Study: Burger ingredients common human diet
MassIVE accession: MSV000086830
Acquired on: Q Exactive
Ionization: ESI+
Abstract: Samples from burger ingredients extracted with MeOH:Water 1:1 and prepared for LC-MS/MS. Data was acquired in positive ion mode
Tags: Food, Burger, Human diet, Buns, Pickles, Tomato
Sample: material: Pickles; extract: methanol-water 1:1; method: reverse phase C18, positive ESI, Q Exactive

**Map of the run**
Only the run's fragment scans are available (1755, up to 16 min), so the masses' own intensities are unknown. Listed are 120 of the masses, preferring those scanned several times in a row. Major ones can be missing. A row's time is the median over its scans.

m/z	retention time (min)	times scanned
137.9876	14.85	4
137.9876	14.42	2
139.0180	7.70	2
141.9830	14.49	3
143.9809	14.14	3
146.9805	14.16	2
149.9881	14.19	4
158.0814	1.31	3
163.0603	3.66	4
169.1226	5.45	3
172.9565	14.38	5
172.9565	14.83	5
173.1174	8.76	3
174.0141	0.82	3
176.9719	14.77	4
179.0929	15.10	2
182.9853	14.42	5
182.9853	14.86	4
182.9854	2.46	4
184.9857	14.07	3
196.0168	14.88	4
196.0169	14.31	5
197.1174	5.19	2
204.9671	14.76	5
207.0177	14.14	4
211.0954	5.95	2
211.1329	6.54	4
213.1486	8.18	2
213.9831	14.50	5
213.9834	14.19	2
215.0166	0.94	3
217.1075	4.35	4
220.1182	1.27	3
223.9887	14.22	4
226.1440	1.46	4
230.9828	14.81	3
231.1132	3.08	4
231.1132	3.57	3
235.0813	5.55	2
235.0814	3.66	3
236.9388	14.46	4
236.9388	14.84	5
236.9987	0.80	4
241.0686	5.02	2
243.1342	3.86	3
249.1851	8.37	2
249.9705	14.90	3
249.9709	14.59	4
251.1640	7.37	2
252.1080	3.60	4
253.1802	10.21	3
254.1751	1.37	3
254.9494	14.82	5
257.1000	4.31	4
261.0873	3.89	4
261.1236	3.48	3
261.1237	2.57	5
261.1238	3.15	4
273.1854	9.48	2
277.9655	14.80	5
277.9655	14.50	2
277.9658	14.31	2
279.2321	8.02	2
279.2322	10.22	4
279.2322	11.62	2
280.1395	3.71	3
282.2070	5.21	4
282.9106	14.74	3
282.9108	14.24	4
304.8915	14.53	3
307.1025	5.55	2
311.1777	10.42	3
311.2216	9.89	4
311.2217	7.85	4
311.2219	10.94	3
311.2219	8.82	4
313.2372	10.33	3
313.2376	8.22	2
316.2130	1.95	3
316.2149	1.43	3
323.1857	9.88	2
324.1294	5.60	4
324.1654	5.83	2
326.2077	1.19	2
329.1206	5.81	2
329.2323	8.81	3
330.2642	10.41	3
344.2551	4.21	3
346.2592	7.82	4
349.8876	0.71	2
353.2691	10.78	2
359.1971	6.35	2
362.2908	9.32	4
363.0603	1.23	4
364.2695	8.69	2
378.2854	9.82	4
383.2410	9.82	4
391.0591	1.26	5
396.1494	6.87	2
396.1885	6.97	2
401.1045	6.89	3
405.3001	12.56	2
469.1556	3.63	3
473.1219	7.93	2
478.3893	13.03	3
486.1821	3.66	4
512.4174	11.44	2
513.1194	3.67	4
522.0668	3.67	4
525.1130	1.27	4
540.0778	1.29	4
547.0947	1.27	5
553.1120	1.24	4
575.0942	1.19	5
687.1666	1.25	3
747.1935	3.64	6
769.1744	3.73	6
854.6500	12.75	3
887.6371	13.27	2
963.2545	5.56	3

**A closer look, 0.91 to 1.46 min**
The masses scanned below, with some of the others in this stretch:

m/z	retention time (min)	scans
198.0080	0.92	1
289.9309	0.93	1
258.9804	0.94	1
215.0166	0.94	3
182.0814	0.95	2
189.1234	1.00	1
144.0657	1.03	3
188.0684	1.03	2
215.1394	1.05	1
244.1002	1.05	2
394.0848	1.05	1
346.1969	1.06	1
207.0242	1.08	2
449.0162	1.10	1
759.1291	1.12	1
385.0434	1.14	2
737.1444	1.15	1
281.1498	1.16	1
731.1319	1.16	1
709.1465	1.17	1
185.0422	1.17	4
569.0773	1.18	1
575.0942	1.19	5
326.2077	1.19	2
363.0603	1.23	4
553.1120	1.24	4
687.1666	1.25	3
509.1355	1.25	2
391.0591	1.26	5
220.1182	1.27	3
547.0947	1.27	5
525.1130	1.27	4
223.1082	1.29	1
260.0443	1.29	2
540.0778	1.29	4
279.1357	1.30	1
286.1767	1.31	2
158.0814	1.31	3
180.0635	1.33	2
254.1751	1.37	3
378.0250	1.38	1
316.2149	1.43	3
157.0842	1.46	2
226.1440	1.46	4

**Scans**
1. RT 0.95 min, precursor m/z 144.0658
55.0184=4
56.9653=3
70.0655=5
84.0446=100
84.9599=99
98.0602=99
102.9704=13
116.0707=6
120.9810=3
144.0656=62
The ion is C6H10NO3+.
Assigned peaks:
- m/z 70.0655 C4H8N+ (loss of C2H2O3)
- m/z 84.0446 C4H6NO+ (loss of C2H4O2)
- m/z 98.0602 C5H8NO+ (loss of CH2O2)
- m/z 116.0707 C5H10NO2+ (loss of CO)
- m/z 144.0656 C6H10NO3+ (precursor)

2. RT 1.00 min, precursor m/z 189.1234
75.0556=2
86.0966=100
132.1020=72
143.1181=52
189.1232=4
Ion C8H17N2O3+, likely [M+H]+ of C8H16N2O3; structure open. Likely class: Carboxylic acids and derivatives.
Assigned peaks:
- m/z 86.0966 C5H12N+
- m/z 132.1020 C6H14NO2+ (loss of C2H3NO)
- m/z 143.1181 C7H15N2O+ (loss of CH2O2)
- m/z 189.1232 C8H17N2O3+ (precursor)
Candidates for C8H16N2O3 [M+H]+, with the chance of each:
- 0.16 Gly-Ile, CCC(C)C(NC(=O)CN)C(=O)O
- 0.12 Gly-Leu, CC(C)CC(NC(=O)CN)C(=O)O
- 0.72 not listed

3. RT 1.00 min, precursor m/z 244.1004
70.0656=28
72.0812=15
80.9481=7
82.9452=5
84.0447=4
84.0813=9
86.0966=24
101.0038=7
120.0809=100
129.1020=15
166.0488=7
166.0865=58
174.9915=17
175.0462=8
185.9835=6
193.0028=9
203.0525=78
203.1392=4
Low-mass fragments fit 166.0865 C9H12NO2+, 120.0809 C8H10N+, 86.0966 C5H12N+, 84.0813 C5H10N+, 72.0812 C4H10N+, 70.0656 C4H8N+. Formula: undetermined. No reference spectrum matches.

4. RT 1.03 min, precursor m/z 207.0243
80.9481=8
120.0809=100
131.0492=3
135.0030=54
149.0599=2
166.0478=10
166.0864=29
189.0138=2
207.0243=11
Formula: undetermined. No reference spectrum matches.

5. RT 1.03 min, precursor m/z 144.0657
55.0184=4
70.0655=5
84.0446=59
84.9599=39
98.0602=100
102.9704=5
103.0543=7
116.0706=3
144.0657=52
The ion is C6H10NO3+.
Assigned peaks:
- m/z 70.0655 C4H8N+ (loss of C2H2O3)
- m/z 84.0446 C4H6NO+ (loss of C2H4O2)
- m/z 98.0602 C5H8NO+ (loss of CH2O2)
- m/z 144.0657 C6H10NO3+ (precursor)

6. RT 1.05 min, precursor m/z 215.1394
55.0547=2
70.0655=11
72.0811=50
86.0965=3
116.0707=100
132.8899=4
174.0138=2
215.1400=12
C10H18N2O3, seen as [M+H]+. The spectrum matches Valylproline, CC(C)C(N)C(=O)N1CCCC1C(=O)O (MSI level 2).
Assigned peaks:
- m/z 55.0547 C4H7+
- m/z 70.0655 C4H8N+ pyrrolinium (proline/pyrrolidine immonium)
- m/z 72.0811 C4H10N+ valine immonium
- m/z 86.0965 C5H12N+
- m/z 116.0707 C5H10NO2+ (loss of C5H9NO)
- m/z 215.1400 C10H19N2O3+ (precursor)

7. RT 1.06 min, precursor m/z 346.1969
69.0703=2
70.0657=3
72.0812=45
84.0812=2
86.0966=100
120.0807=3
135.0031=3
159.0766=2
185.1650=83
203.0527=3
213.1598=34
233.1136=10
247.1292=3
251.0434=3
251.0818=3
Ion C15H28N3O6+, likely [M+H]+ of C15H27N3O6; structure open.
Assigned peaks:
- m/z 72.0812 C4H10N+
- m/z 86.0966 C5H12N+
- m/z 185.1650 C10H21N2O+
- m/z 213.1598 C11H21N2O2+
- m/z 233.1136 C9H17N2O5+

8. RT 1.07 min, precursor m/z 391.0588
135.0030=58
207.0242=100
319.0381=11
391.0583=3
Formula: undetermined. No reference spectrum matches.

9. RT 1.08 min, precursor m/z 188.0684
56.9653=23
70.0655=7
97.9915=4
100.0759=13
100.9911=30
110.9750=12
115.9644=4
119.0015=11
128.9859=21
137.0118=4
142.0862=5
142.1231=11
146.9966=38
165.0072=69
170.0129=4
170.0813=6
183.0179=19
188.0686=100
The ion is C9H11NNaO2+. This ion alone may not settle the call. Some main peaks are unassigned, so the spectrum may be mixed.

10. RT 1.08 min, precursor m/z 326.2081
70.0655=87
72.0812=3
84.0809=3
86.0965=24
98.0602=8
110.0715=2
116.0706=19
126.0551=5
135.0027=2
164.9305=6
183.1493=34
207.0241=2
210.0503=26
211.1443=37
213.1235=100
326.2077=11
Tentatively Ile-Pro-Pro, CCC(C)C(N)C(=O)N1CCCC1C(=O)N1CCCC1C(=O)O or a related isomer (C16H27N3O4, [M+H]+). Likely class: Polypeptides.
Assigned peaks:
- m/z 70.0655 C4H8N+
- m/z 86.0965 C5H12N+
- m/z 98.0602 C5H8NO+
- m/z 116.0706 C5H10NO2+
- m/z 126.0551 C6H8NO2+
- m/z 183.1493 C10H19N2O+
- m/z 211.1443 C11H19N2O2+
- m/z 213.1235 C10H17N2O3+
- m/z 326.2077 C16H28N3O4+ (precursor)

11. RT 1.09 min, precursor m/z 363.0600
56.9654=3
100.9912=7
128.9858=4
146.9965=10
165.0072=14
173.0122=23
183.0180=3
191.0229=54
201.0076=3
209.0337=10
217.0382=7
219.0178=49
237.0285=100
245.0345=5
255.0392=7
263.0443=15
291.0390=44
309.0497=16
Likely metal adduct ion.

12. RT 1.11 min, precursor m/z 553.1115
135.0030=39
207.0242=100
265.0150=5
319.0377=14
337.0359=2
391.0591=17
Losses from the precursor: C6H10O5 to 391.0591. Formula: undetermined. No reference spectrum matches.

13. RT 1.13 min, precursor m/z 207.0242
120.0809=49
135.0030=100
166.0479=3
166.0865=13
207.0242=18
Formula: undetermined. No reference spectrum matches.

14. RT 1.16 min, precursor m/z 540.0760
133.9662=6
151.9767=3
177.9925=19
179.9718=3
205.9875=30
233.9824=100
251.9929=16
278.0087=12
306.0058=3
Likely inorganic or metal-containing ion.

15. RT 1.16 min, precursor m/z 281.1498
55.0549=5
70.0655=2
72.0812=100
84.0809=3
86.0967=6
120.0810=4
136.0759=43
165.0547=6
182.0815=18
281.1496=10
[M+H]+, C14H20N2O4, CC(C)C(N)C(=O)NC(Cc1ccc(O)cc1)C(=O)O, Val-Tyr [level 2]. Compound class: Organic acids and derivatives / Carboxylic acids and derivatives.
Assigned peaks:
- m/z 55.0549 C4H7+
- m/z 72.0812 C4H10N+ valine immonium
- m/z 136.0759 C8H10NO+ tyrosine immonium
- m/z 165.0547 C9H9O3+
- m/z 182.0815 C9H12NO3+ (loss of C5H9NO)
- m/z 281.1496 C14H21N2O4+ (precursor)

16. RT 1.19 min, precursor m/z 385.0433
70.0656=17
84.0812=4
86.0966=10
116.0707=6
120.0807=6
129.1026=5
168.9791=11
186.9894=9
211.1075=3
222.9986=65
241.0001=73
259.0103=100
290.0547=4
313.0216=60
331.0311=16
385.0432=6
Low-mass fragments fit 129.1026 C6H13N2O+, 120.0807 C8H10N+, 116.0707 C5H10NO2+, 86.0966 C5H12N+, 70.0656 C4H8N+. Formula: undetermined. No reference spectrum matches.

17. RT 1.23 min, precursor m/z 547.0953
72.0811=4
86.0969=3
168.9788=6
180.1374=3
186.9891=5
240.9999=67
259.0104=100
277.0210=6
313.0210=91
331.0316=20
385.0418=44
Losses from the precursor: C6H10O5 to 385.0418. Formula: undetermined. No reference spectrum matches.

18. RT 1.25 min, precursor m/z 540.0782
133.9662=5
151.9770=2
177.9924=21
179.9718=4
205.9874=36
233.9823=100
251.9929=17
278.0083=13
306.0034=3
Likely inorganic or metal-containing ion.

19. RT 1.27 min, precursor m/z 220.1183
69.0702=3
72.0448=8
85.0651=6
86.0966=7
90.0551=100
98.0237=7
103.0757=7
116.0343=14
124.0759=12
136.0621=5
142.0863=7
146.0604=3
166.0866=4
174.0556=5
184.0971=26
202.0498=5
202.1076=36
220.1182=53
[M+H]+ of pantothenic acid (C9H17NO5); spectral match. CC(C)(CO)C(O)C(=O)NCCC(=O)O No standard was run, so an isomer is possible.
Assigned peaks:
- m/z 69.0702 C5H9+
- m/z 72.0448 C3H6NO+
- m/z 85.0651 C5H9O+
- m/z 86.0966 C5H12N+
- m/z 90.0551 C3H8NO2+
- m/z 98.0237 C4H4NO2+
- m/z 103.0757 C5H11O2+
- m/z 116.0343 C4H6NO3+
- m/z 124.0759 C7H10NO+
- m/z 142.0863 C7H12NO2+ (loss of C2H6O3)
- m/z 166.0866 C9H12NO2+ (loss of 3 H2O)
- m/z 184.0971 C9H14NO3+ (loss of 2 H2O)
- m/z 202.1076 C9H16NO4+ (loss of H2O)
- m/z 220.1182 C9H18NO5+ (precursor)

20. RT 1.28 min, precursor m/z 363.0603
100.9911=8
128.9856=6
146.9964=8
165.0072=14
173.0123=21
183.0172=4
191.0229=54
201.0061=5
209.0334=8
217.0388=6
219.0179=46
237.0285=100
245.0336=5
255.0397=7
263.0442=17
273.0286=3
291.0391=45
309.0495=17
Likely metal adduct ion.

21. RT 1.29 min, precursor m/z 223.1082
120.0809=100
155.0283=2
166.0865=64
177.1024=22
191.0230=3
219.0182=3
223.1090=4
C11H14N2O3, seen as [M+H]+. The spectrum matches Glycyl-L-phenylalanine, NCC(=O)NC(Cc1ccccc1)C(=O)O (MSI level 2). Class: Organic acids and derivatives / Carboxylic acids and derivatives.
Assigned peaks:
- m/z 120.0809 C8H10N+ phenylalanine immonium
- m/z 166.0865 C9H12NO2+ (loss of C2H3NO)
- m/z 177.1024 C10H13N2O+ (loss of CH2O2)
- m/z 223.1090 C11H15N2O3+ (precursor)

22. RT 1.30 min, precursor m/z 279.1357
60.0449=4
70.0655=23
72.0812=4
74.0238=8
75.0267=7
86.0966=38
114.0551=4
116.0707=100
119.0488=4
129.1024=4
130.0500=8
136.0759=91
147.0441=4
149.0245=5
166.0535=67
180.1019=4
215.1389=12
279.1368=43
Tentatively tyrosyl-proline, NC(Cc1ccc(O)cc1)C(=O)N1CCCC1C(=O)O or a related isomer (C14H18N2O4, [M+H]+).
Assigned peaks:
- m/z 60.0449 C2H6NO+
- m/z 70.0655 C4H8N+
- m/z 74.0238 C2H4NO2+
- m/z 86.0966 C5H12N+
- m/z 114.0551 C5H8NO2+
- m/z 116.0707 C5H10NO2+
- m/z 130.0500 C5H8NO3+
- m/z 136.0759 C8H10NO+
- m/z 147.0441 C9H7O2+
- m/z 166.0535 C11H6N2+•
- m/z 279.1368 C14H19N2O4+ (precursor)

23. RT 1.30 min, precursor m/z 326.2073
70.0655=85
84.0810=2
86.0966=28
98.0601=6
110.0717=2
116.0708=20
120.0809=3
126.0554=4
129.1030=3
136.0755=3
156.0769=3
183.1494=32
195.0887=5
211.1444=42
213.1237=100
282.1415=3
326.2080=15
Tentatively Ile-Pro-Pro, CCC(C)C(N)C(=O)N1CCCC1C(=O)N1CCCC1C(=O)O or a related isomer (C16H27N3O4, [M+H]+). Likely class: Polypeptides.
Assigned peaks:
- m/z 70.0655 C4H8N+
- m/z 86.0966 C5H12N+
- m/z 98.0601 C5H8NO+
- m/z 116.0708 C5H10NO2+
- m/z 183.1494 C10H19N2O+
- m/z 211.1444 C11H19N2O2+
- m/z 213.1237 C10H17N2O3+
- m/z 326.2080 C16H28N3O4+ (precursor)

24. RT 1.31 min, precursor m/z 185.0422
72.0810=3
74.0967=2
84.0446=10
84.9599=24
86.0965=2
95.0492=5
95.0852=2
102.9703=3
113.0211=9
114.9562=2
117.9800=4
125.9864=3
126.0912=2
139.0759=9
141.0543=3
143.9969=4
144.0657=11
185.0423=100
Best ion formula, uncertain: C6H10NaO5+. This spectrum alone may not be enough to confirm it.

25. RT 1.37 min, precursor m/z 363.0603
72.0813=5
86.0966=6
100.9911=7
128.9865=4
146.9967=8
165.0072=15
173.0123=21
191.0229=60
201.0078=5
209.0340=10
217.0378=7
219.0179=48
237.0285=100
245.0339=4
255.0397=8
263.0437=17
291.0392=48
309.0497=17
Likely metal adduct ion.

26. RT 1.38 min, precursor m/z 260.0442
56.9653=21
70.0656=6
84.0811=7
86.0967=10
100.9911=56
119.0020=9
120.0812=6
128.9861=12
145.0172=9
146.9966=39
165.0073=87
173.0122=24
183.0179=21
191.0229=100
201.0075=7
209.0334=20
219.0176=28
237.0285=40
Probably not a sample metabolite as such: calcium adduct ion, CaC8H14NO6+.

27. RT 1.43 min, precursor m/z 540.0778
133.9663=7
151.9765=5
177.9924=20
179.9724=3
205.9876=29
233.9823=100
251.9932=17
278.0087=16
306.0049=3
Likely inorganic or metal-containing ion.

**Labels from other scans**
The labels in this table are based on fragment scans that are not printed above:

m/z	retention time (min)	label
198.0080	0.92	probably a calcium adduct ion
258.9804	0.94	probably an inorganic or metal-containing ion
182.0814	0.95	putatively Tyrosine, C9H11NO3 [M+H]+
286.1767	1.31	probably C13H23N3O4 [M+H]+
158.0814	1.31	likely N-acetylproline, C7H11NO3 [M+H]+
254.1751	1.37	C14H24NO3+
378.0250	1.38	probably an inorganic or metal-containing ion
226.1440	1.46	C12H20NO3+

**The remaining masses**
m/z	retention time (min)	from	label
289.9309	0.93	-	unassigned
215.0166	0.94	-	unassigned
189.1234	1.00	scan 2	probably C8H16N2O3 [M+H]+
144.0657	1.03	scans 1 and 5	C6H10NO3+
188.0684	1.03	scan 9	probably C9H11NNaO2+ (the spectrum may be mixed)
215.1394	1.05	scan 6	putatively Valylproline, C10H18N2O3 [M+H]+
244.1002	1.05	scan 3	unassigned
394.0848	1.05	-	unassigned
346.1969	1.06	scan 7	probably C15H27N3O6 [M+H]+
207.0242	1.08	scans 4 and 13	unassigned
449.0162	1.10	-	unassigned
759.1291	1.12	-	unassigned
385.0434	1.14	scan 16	unassigned
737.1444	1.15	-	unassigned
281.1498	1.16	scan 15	putatively Val-Tyr, C14H20N2O4 [M+H]+
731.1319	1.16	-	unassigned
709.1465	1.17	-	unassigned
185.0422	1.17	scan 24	tentatively C6H10NaO5+
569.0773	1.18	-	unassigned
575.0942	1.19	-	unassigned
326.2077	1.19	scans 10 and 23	tentatively Ile-Pro-Pro or an isomer, C16H27N3O4 [M+H]+
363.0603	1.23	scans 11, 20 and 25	probably a metal adduct ion
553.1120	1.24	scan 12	unassigned
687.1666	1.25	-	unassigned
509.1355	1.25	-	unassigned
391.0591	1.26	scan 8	unassigned
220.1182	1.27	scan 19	putatively pantothenic acid, C9H17NO5 [M+H]+
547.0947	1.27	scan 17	unassigned
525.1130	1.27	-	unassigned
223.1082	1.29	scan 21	putatively Glycyl-L-phenylalanine, C11H14N2O3 [M+H]+
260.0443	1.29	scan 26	probably a calcium adduct ion
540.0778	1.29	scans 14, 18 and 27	probably an inorganic or metal-containing ion
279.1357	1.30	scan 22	tentatively tyrosyl-proline or an isomer, C14H18N2O4 [M+H]+
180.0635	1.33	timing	probably [M+Na]+ of the molecule that gives 158.0814 (likely N-acetylproline)
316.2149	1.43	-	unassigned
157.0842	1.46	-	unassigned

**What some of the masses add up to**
- At 1.31 min, 2 masses probably come from one molecule, likely N-acetylproline (C7H11NO3): 158.0814 [M+H]+ and 180.0635 [M+Na]+.